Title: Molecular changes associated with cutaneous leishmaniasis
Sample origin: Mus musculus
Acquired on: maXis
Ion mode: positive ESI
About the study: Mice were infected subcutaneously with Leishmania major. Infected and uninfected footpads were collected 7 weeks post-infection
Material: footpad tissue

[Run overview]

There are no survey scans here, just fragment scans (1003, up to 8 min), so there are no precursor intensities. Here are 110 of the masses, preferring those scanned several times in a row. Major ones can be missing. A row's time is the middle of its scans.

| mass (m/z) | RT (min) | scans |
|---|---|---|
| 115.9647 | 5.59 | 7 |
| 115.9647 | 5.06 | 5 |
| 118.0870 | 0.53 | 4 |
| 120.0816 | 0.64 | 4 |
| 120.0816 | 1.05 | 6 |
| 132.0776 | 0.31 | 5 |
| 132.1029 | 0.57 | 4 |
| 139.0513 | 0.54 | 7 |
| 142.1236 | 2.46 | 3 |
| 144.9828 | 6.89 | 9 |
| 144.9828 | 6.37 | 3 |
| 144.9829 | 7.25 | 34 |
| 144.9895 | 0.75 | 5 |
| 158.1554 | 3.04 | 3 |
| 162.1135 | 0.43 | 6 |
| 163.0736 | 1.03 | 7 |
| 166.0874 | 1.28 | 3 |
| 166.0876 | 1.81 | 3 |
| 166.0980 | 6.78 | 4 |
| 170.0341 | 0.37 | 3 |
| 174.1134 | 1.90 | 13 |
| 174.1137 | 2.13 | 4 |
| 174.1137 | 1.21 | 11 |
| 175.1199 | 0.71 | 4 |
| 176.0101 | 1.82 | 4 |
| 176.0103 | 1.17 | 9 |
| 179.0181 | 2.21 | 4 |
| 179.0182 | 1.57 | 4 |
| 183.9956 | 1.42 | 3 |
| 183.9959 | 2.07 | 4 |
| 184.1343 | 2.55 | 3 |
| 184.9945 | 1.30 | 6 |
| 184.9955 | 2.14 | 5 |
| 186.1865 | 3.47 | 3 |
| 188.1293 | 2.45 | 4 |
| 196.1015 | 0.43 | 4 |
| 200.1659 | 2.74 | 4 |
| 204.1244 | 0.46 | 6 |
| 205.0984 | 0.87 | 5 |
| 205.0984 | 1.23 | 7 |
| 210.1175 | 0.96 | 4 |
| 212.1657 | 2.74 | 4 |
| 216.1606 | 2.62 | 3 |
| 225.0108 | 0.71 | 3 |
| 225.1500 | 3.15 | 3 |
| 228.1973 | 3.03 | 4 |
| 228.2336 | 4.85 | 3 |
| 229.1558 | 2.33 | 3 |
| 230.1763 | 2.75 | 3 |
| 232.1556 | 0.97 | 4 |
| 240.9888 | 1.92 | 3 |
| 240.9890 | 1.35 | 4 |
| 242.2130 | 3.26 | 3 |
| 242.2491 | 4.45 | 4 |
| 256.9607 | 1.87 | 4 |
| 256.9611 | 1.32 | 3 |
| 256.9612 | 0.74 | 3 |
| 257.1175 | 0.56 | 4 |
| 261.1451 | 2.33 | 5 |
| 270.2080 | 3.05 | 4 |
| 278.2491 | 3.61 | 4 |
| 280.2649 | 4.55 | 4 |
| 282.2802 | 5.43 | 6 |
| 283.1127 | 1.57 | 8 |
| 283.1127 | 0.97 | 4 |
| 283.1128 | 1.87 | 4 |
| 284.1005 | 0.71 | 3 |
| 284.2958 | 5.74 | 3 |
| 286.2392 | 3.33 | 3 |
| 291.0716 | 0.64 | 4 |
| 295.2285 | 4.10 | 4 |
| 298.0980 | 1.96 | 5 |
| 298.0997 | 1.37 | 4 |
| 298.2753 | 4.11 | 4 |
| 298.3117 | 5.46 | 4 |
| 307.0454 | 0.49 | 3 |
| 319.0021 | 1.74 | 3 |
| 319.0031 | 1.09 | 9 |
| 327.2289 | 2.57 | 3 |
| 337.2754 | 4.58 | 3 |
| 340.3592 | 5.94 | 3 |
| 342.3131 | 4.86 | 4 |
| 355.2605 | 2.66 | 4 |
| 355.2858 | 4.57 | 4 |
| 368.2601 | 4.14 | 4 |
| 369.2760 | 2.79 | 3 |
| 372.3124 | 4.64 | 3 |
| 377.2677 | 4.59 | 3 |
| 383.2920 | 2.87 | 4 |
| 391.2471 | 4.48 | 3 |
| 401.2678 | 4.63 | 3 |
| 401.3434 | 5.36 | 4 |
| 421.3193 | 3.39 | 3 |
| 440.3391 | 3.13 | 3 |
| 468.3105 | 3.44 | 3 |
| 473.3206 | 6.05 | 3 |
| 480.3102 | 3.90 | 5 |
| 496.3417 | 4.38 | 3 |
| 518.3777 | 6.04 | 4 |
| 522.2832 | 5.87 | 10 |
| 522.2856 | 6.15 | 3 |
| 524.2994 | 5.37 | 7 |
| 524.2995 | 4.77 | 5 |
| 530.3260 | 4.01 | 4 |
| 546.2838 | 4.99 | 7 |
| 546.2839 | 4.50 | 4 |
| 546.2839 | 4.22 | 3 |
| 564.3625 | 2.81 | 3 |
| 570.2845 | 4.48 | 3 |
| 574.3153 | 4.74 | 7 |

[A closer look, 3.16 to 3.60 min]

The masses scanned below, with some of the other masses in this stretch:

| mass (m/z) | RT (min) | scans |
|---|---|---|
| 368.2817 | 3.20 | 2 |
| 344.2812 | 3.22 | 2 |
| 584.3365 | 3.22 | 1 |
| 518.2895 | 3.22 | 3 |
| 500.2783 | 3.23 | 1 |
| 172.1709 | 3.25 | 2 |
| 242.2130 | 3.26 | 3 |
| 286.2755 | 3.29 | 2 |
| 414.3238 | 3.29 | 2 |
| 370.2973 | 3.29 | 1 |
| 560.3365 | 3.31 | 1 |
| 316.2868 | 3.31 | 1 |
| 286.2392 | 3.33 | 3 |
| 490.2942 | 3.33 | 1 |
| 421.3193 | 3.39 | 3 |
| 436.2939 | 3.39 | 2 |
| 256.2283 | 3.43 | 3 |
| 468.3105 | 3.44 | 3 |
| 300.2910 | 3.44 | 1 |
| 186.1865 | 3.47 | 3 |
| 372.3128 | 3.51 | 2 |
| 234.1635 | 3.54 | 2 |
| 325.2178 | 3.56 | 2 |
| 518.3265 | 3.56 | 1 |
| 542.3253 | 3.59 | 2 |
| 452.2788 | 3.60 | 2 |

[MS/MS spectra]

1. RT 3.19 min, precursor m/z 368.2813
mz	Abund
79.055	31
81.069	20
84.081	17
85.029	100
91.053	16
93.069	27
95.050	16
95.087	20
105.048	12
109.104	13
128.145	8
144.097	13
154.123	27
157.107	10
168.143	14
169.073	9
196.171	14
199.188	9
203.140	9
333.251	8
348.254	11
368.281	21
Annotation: Ion formula C21H38NO4+; adduct and structure open.
Assigned peaks:
  79.055 C6H7+
  81.069 C6H9+
  84.081 C5H10N+
  85.029 C4H5O2+
  91.053 C7H7+
  93.069 C7H9+
  95.050 C6H7O+
  95.087 C7H11+
  128.145 C8H18N+
  154.123 C9H16NO+
  196.171 C12H22NO+
  368.281 C21H38NO4+ precursor

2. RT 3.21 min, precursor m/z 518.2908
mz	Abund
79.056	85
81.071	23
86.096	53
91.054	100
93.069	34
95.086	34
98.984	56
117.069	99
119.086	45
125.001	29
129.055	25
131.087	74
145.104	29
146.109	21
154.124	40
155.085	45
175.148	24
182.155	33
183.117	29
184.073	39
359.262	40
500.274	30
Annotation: Tentative composition C25H45NO8P+. This ion alone may not settle the call.
Assigned peaks:
  79.056 C6H7+
  81.071 C6H9+
  86.096 C5H12N+
  91.054 C7H7+
  93.069 C7H9+
  95.086 C7H11+
  98.984 H4O4P+
  117.069 C9H9+
  119.086 C9H11+
  125.001 C2H6O4P+
  129.055 C6H9O3+
  131.087 C10H11+
  154.124 C9H16NO+
  175.148 C13H19+
  182.155 C11H20NO+
  183.117 C14H15+
  184.073 C5H15NO4P+
  359.262 C23H35O3+
  500.274 C25H43NO7P+ (H2O lost)

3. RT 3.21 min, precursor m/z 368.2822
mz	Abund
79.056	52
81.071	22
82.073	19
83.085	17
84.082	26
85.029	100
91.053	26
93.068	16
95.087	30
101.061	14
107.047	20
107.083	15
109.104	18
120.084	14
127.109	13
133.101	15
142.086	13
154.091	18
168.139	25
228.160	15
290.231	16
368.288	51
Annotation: Fragments with one fitting formula: 101.061 C5H9O2+, 95.087 C7H11+, 85.029 C4H5O2+, 84.082 C5H10N+, 83.085 C6H11+, 81.071 C6H9+, 79.056 C6H7+. Often a marker: 84.082 (lysine or pipecolate immonium); isomers are possible. Formula candidates: C21H38NO4+, score 0.39.

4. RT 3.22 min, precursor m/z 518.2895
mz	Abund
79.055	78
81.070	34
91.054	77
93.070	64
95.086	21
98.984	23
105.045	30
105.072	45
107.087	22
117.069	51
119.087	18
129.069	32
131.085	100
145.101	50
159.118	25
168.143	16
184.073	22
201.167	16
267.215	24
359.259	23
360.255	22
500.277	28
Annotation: Tentative composition C25H45NO8P+. This ion alone may not settle the call.
Assigned peaks:
  79.055 C6H7+
  81.070 C6H9+
  91.054 C7H7+
  93.070 C7H9+
  95.086 C7H11+
  98.984 H4O4P+
  105.072 C8H9+
  107.087 C8H11+
  117.069 C9H9+
  119.087 C9H11+
  129.069 C10H9+
  131.085 C10H11+
  145.101 C11H13+
  159.118 C12H15+
  184.073 C5H15NO4P+
  359.259 C23H35O3+
  360.255 C22H34NO3+
  500.277 C25H43NO7P+ (H2O lost)

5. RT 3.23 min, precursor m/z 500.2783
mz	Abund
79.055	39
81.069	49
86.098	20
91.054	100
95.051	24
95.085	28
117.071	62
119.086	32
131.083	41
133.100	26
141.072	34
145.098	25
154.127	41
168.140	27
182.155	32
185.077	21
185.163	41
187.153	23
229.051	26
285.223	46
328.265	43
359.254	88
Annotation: Tentative composition C25H43NO7P+.
Assigned peaks:
  79.055 C6H7+
  81.069 C6H9+
  86.098 C5H12N+
  91.054 C7H7+
  95.051 C6H7O+
  95.085 C7H11+
  117.071 C9H9+
  119.086 C9H11+
  133.100 C10H13+
  141.072 C11H9+
  168.140 C10H18NO+
  182.155 C11H20NO+
  229.051 C13H9O4+
  285.223 C20H29O+
  328.265 C22H34NO+

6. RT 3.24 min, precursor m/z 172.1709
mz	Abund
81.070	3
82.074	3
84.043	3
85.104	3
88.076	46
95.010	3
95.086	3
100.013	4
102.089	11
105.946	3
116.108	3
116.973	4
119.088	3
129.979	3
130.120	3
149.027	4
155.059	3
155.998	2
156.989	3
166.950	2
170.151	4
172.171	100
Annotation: Ion C10H22NO+, likely [M+H]+ of C10H21NO; structure open.
Possible structures for C10H21NO [M+H]+ (probability):
  Decanamide, CCCCCCCCCC(N)=O: 35%
  not listed: 65%
Assigned peaks:
  81.070 C6H9+
  88.076 C4H10NO+ (C6H12 lost)
  95.086 C7H11+
  116.108 C6H14NO+ (C4H8 lost)
  172.171 C10H22NO+ precursor

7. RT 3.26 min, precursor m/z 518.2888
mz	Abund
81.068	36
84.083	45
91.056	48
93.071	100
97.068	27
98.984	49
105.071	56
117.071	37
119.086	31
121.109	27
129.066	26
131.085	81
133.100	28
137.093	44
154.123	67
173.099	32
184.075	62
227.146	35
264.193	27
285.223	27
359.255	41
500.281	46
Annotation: Tentative composition C25H45NO8P+. This ion alone may not settle the call.
Assigned peaks:
  81.068 C6H9+
  91.056 C7H7+
  93.071 C7H9+
  98.984 H4O4P+
  105.071 C8H9+
  117.071 C9H9+
  119.086 C9H11+
  131.085 C10H11+
  133.100 C10H13+
  154.123 C9H16NO+
  285.223 C20H29O+
  359.255 C23H35O3+
  500.281 C25H43NO7P+ (H2O lost)

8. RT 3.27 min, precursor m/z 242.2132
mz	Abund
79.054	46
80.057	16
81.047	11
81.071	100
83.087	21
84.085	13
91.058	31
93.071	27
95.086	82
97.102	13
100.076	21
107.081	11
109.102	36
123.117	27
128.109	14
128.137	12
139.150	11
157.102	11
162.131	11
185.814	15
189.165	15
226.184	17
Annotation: Ion formula C14H28NO2+; adduct and structure open.
Assigned peaks:
  79.054 C6H7+
  81.071 C6H9+
  83.087 C6H11+
  93.071 C7H9+
  95.086 C7H11+
  97.102 C7H13+
  100.076 C5H10NO+
  109.102 C8H13+
  123.117 C9H15+
  128.109 C7H14NO+
  139.150 C10H19+
  189.165 C14H21+ (2 H2O + NH3 lost)

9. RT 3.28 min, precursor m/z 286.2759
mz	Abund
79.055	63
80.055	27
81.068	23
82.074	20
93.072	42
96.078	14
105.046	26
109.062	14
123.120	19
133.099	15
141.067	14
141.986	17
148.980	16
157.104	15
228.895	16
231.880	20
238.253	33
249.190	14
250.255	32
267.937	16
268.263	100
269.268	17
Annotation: Ion C17H36NO2+, likely [M+H]+ of C17H35NO2; structure open. Some main peaks are unassigned, so the spectrum may be mixed.

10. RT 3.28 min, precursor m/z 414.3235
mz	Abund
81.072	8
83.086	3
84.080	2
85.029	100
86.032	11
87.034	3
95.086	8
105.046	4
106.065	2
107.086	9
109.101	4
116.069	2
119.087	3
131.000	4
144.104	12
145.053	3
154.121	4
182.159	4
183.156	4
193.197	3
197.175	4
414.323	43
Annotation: Level 3: CAR 16:1;O | C23H43NO5 | [M+H]+.
Assigned peaks:
  81.072 C6H9+
  85.029 C4H5O2+
  95.086 C7H11+
  107.086 C8H11+
  144.104 C7H14NO2+
  154.121 C9H16NO+
  414.323 C23H44NO5+ precursor

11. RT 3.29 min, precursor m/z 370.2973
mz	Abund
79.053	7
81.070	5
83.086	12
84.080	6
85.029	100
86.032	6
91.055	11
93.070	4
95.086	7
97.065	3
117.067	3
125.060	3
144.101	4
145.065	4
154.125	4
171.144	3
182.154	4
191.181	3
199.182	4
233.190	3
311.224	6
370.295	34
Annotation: CAR 14:1, C21H39NO4, [M+H]+; acylcarnitine by its class-specific fragments.
Assigned peaks:
  79.053 C6H7+
  81.070 C6H9+
  83.086 C6H11+
  84.080 C5H10N+
  85.029 C4H5O2+
  91.055 C7H7+
  95.086 C7H11+
  144.101 C7H14NO2+
  182.154 C11H20NO+
  311.224 C18H31O4+ (C3H9N lost)
  370.295 C21H40NO4+ precursor

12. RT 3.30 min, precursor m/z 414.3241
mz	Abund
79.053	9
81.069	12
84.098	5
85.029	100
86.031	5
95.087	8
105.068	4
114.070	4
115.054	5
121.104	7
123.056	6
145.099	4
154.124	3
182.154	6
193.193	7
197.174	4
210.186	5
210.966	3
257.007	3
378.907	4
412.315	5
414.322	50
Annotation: Tentative composition C23H44NO5+. A better scan would help confirm this.
Assigned peaks:
  79.053 C6H7+
  81.069 C6H9+
  85.029 C4H5O2+
  95.087 C7H11+
  115.054 C9H7+
  182.154 C11H20NO+
  210.186 C13H24NO+
  414.322 C23H44NO5+ precursor

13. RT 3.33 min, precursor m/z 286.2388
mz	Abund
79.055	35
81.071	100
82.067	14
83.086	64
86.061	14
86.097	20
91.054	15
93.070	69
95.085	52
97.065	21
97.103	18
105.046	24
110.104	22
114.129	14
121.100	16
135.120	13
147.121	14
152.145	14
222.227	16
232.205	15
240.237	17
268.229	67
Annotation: Ion C16H32NO3+, likely [M+H]+ of C16H31NO3; structure open.
Assigned peaks:
  79.055 C6H7+
  81.071 C6H9+
  82.067 C5H8N+
  83.086 C6H11+
  86.061 C4H8NO+
  86.097 C5H12N+
  91.054 C7H7+
  93.070 C7H9+
  95.085 C7H11+
  97.065 C6H9O+
  114.129 C7H16N+
  121.100 C9H13+
  152.145 C10H18N+
  232.205 C16H26N+ (3 H2O lost)
  268.229 C16H30NO2+ (H2O lost)

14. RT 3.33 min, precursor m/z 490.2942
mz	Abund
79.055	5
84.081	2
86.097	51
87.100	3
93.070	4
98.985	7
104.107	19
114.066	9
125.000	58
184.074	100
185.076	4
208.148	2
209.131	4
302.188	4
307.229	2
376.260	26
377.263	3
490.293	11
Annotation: LPC 16:3, C24H44NO7P, [M+H]+; lysophosphatidylcholine by its class-specific fragments. The chain is known only by its carbons and double bonds.
Assigned peaks:
  79.055 C6H7+
  86.097 C5H12N+
  93.070 C7H9+
  98.985 H4O4P+
  104.107 C5H14NO+
  125.000 C2H6O4P+
  376.260 C19H39NO4P+
  490.293 C24H45NO7P+ precursor

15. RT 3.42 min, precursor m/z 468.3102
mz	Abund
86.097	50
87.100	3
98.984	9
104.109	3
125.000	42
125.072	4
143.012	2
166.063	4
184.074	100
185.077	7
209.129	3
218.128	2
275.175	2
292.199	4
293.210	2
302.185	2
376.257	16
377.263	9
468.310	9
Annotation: Tentative: LPC 14:0 (C22H46NO7P, [M+H]+).
Assigned peaks:
  86.097 C5H12N+
  98.984 H4O4P+
  125.000 C2H6O4P+
  166.063 C5H13NO3P+
  184.074 C5H15NO4P+
  468.310 C22H47NO7P+ precursor

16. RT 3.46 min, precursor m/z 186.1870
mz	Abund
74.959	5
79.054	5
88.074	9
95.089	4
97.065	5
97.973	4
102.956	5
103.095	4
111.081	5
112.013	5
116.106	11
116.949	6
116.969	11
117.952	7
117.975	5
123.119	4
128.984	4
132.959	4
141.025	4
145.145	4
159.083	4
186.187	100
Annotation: Tentative composition C11H24NO+. A better scan would help confirm this.

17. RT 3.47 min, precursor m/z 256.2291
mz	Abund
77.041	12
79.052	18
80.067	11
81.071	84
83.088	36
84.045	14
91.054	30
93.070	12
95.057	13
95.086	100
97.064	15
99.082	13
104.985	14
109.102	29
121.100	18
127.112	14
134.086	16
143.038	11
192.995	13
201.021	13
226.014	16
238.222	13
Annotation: Tentative composition C15H30NO2+.
Assigned peaks:
  81.071 C6H9+
  84.045 C4H6NO+
  91.054 C7H7+
  93.070 C7H9+
  95.086 C7H11+
  97.064 C6H9O+
  99.082 C6H11O+
  109.102 C8H13+
  121.100 C9H13+
  127.112 C8H15O+

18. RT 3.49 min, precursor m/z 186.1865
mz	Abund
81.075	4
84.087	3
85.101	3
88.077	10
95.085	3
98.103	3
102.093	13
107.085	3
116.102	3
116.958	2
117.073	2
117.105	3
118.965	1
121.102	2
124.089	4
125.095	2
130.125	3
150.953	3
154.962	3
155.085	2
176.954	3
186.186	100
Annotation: Ion formula C11H24NO+; adduct and structure open. A better scan would help confirm this.

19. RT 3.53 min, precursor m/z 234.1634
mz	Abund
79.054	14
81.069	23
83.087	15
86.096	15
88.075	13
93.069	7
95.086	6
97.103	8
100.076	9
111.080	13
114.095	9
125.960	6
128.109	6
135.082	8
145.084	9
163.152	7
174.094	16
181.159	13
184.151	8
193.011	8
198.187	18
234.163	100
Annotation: [M+H]+ of C12H24ClNO; a weak lead is 12-chlorododecanamide, NC(=O)CCCCCCCCCCCCl or something close to it. A better scan would help confirm this.
Assigned peaks:
  79.054 C6H7+
  81.069 C6H9+
  83.087 C6H11+
  86.096 C5H12N+
  88.075 C4H10NO+
  93.069 C7H9+
  95.086 C7H11+
  97.103 C7H13+
  100.076 C5H10NO+
  111.080 C7H11O+
  198.187 C12H24NO+ (HCl lost)
  234.163 C12H25ClNO+ precursor

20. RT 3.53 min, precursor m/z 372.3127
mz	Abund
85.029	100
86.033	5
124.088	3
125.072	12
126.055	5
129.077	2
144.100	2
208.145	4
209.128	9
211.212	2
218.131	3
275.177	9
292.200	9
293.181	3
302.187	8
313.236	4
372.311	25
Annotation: Tentative composition C21H42NO4+.
Assigned peaks:
  85.029 C4H5O2+
  126.055 C6H8NO2+
  313.236 C18H33O4+ (C3H9N lost)
  372.311 C21H42NO4+ precursor

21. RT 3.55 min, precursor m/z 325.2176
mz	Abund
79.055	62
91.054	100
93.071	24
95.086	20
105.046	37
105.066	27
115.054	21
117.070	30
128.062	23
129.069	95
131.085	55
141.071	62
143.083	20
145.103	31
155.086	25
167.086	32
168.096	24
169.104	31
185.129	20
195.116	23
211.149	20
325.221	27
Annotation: Ion formula C22H29O2+; adduct and structure open.
Assigned peaks:
  79.055 C6H7+
  91.054 C7H7+
  93.071 C7H9+
  95.086 C7H11+
  115.054 C9H7+
  117.070 C9H9+
  129.069 C10H9+
  131.085 C10H11+
  141.071 C11H9+
  145.103 C11H13+
  155.086 C12H11+
  167.086 C13H11+
  195.116 C15H15+
  211.149 C16H19+

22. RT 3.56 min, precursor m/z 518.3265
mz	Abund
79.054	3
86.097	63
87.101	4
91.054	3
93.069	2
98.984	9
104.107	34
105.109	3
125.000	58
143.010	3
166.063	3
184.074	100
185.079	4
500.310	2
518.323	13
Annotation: [M+H]+ of LPC 18:3, C26H48NO7P (rule-based lipid annotation).
Assigned peaks:
  86.097 C5H12N+
  98.984 H4O4P+
  104.107 C5H14NO+
  125.000 C2H6O4P+
  184.074 C5H15NO4P+
  518.323 C26H49NO7P+ precursor

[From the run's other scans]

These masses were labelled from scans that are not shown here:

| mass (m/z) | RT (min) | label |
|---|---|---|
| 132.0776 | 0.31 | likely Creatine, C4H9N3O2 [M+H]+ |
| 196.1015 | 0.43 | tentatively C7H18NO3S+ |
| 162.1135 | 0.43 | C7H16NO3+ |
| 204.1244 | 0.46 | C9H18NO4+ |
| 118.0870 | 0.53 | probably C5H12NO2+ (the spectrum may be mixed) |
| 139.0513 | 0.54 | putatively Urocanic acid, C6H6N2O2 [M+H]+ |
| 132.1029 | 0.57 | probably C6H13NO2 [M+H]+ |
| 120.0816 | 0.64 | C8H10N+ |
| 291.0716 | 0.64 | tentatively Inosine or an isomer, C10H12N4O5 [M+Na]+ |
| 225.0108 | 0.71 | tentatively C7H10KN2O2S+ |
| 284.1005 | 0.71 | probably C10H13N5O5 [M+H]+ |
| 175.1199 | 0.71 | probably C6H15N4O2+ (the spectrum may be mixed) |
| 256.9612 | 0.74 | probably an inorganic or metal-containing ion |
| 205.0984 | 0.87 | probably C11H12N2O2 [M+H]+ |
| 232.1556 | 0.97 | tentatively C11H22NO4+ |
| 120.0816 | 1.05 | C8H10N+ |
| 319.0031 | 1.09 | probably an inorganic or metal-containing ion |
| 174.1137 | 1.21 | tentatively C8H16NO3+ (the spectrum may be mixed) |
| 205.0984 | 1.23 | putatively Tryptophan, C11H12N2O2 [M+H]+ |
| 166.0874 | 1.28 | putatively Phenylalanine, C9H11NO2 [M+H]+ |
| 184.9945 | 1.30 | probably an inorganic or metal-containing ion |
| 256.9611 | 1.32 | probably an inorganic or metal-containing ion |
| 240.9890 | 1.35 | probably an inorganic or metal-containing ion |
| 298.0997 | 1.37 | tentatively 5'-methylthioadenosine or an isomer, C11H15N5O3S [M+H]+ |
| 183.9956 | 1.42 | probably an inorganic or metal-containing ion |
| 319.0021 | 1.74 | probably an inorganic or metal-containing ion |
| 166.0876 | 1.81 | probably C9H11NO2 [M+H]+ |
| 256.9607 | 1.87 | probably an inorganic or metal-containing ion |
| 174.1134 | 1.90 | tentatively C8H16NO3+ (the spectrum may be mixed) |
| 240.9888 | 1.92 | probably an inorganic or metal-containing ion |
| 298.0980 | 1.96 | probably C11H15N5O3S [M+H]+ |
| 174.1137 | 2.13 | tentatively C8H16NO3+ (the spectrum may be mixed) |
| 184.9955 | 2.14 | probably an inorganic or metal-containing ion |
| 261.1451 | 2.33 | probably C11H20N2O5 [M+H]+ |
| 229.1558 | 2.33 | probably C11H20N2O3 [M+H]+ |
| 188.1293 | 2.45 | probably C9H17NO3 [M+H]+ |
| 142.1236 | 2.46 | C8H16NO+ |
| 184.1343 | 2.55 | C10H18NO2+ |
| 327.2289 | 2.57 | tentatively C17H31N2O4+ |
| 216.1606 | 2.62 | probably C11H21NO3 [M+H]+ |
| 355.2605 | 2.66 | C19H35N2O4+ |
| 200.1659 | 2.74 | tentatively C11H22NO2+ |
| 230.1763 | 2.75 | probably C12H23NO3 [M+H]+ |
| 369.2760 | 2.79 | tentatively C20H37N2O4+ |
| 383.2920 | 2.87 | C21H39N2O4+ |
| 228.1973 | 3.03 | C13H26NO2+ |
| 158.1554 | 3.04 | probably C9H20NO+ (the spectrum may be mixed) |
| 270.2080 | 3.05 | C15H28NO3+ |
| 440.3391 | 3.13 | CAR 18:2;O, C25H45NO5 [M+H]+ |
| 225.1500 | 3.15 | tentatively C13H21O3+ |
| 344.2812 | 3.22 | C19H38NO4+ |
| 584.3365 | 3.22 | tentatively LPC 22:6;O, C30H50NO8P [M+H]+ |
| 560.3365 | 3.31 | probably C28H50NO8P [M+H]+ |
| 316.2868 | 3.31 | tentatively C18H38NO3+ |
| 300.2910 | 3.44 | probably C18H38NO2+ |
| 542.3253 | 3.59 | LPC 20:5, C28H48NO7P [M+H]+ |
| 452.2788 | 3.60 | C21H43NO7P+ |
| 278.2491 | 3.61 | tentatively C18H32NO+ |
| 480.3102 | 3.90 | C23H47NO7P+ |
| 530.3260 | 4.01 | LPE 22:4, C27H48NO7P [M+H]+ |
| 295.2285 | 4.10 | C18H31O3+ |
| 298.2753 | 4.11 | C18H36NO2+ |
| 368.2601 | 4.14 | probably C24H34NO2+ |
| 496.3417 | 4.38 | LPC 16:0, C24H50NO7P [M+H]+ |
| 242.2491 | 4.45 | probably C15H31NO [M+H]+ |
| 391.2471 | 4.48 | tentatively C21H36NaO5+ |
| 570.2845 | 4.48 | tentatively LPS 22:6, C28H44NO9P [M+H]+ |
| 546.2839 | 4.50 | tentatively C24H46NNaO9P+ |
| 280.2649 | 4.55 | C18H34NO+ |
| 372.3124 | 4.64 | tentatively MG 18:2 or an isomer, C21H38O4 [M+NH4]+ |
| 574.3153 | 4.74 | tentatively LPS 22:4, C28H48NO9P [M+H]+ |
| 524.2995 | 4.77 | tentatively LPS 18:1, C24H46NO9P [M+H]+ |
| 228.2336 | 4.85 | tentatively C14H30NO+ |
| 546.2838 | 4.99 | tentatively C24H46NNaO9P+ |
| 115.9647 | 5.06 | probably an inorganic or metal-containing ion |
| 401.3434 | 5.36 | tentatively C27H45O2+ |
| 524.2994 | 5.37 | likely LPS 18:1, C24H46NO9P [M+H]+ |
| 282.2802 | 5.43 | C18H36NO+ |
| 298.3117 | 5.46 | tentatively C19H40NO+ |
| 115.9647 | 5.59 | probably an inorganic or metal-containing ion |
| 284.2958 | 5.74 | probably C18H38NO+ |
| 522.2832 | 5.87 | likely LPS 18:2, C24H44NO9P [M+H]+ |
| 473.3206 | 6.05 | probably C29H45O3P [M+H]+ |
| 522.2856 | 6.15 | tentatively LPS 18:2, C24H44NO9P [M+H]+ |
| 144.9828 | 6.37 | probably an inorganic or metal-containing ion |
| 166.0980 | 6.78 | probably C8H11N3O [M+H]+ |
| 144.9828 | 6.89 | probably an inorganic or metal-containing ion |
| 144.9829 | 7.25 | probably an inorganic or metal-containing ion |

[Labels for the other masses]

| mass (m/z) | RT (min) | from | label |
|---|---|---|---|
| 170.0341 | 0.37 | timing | probably [M+K]+ of the molecule that gives 132.0776 (likely Creatine) |
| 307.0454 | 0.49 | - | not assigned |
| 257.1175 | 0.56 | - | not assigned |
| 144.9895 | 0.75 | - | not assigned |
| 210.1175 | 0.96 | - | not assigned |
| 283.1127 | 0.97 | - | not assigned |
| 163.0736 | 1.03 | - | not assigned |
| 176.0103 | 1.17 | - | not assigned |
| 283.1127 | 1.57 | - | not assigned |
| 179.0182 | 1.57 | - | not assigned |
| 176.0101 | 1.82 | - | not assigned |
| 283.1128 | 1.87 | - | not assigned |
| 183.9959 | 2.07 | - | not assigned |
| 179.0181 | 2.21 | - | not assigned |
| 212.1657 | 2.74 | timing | probably [M+H-H2O]+ of the molecule that gives 230.1763 (C12H23NO3) |
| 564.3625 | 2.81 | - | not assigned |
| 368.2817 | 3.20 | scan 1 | C21H38NO4+ |
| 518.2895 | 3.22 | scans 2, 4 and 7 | tentatively C25H45NO8P+ |
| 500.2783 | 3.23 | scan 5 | tentatively C25H43NO7P+ |
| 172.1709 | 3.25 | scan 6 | probably C10H21NO [M+H]+ |
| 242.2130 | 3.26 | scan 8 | C14H28NO2+ |
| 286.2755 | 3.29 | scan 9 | probably C17H35NO2 [M+H]+ (the spectrum may be mixed) |
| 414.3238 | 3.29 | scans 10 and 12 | CAR 16:1;O, C23H43NO5 [M+H]+ |
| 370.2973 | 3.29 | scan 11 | CAR 14:1, C21H39NO4 [M+H]+ |
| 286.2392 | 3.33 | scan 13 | probably C16H31NO3 [M+H]+ |
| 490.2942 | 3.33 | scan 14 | LPC 16:3, C24H44NO7P [M+H]+ |
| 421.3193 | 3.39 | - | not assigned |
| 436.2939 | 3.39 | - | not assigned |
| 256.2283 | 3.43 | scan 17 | tentatively C15H30NO2+ |
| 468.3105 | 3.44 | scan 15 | tentatively LPC 14:0 or an isomer, C22H46NO7P [M+H]+ |
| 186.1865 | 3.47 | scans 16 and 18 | tentatively C11H24NO+ |
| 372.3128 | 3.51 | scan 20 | tentatively C21H42NO4+ |
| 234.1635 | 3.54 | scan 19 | tentatively 12-chlorododecanamide or an isomer, C12H24ClNO [M+H]+ |
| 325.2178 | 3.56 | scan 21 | C22H29O2+ |
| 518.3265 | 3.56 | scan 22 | LPC 18:3, C26H48NO7P [M+H]+ |
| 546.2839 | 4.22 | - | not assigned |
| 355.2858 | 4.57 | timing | probably [M+H]+ of the molecule that gives 372.3124 (tentatively MG 18:2 or an isomer) |
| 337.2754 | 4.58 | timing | probably [M+H-H2O]+ of the molecule that gives 372.3124 (tentatively MG 18:2 or an isomer) |
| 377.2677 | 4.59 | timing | probably [M+Na]+ of the molecule that gives 372.3124 (tentatively MG 18:2 or an isomer) |
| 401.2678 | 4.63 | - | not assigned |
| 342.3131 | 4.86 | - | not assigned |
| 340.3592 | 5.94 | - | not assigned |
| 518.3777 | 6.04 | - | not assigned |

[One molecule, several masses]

- At 0.31 min, 2 masses probably come from one molecule, likely Creatine (C4H9N3O2): 132.0776 [M+H]+ and 170.0341 [M+K]+.
- At 2.75 min, 2 masses probably come from one molecule, C12H23NO3: 230.1763 [M+H]+ and 212.1657 [M+H-H2O]+.
- At 4.64 min, 4 masses probably come from one molecule, tentatively MG 18:2 or an isomer (C21H38O4): 372.3124 [M+NH4]+, 355.2858 [M+H]+, 377.2677 [M+Na]+ and 337.2754 [M+H-H2O]+.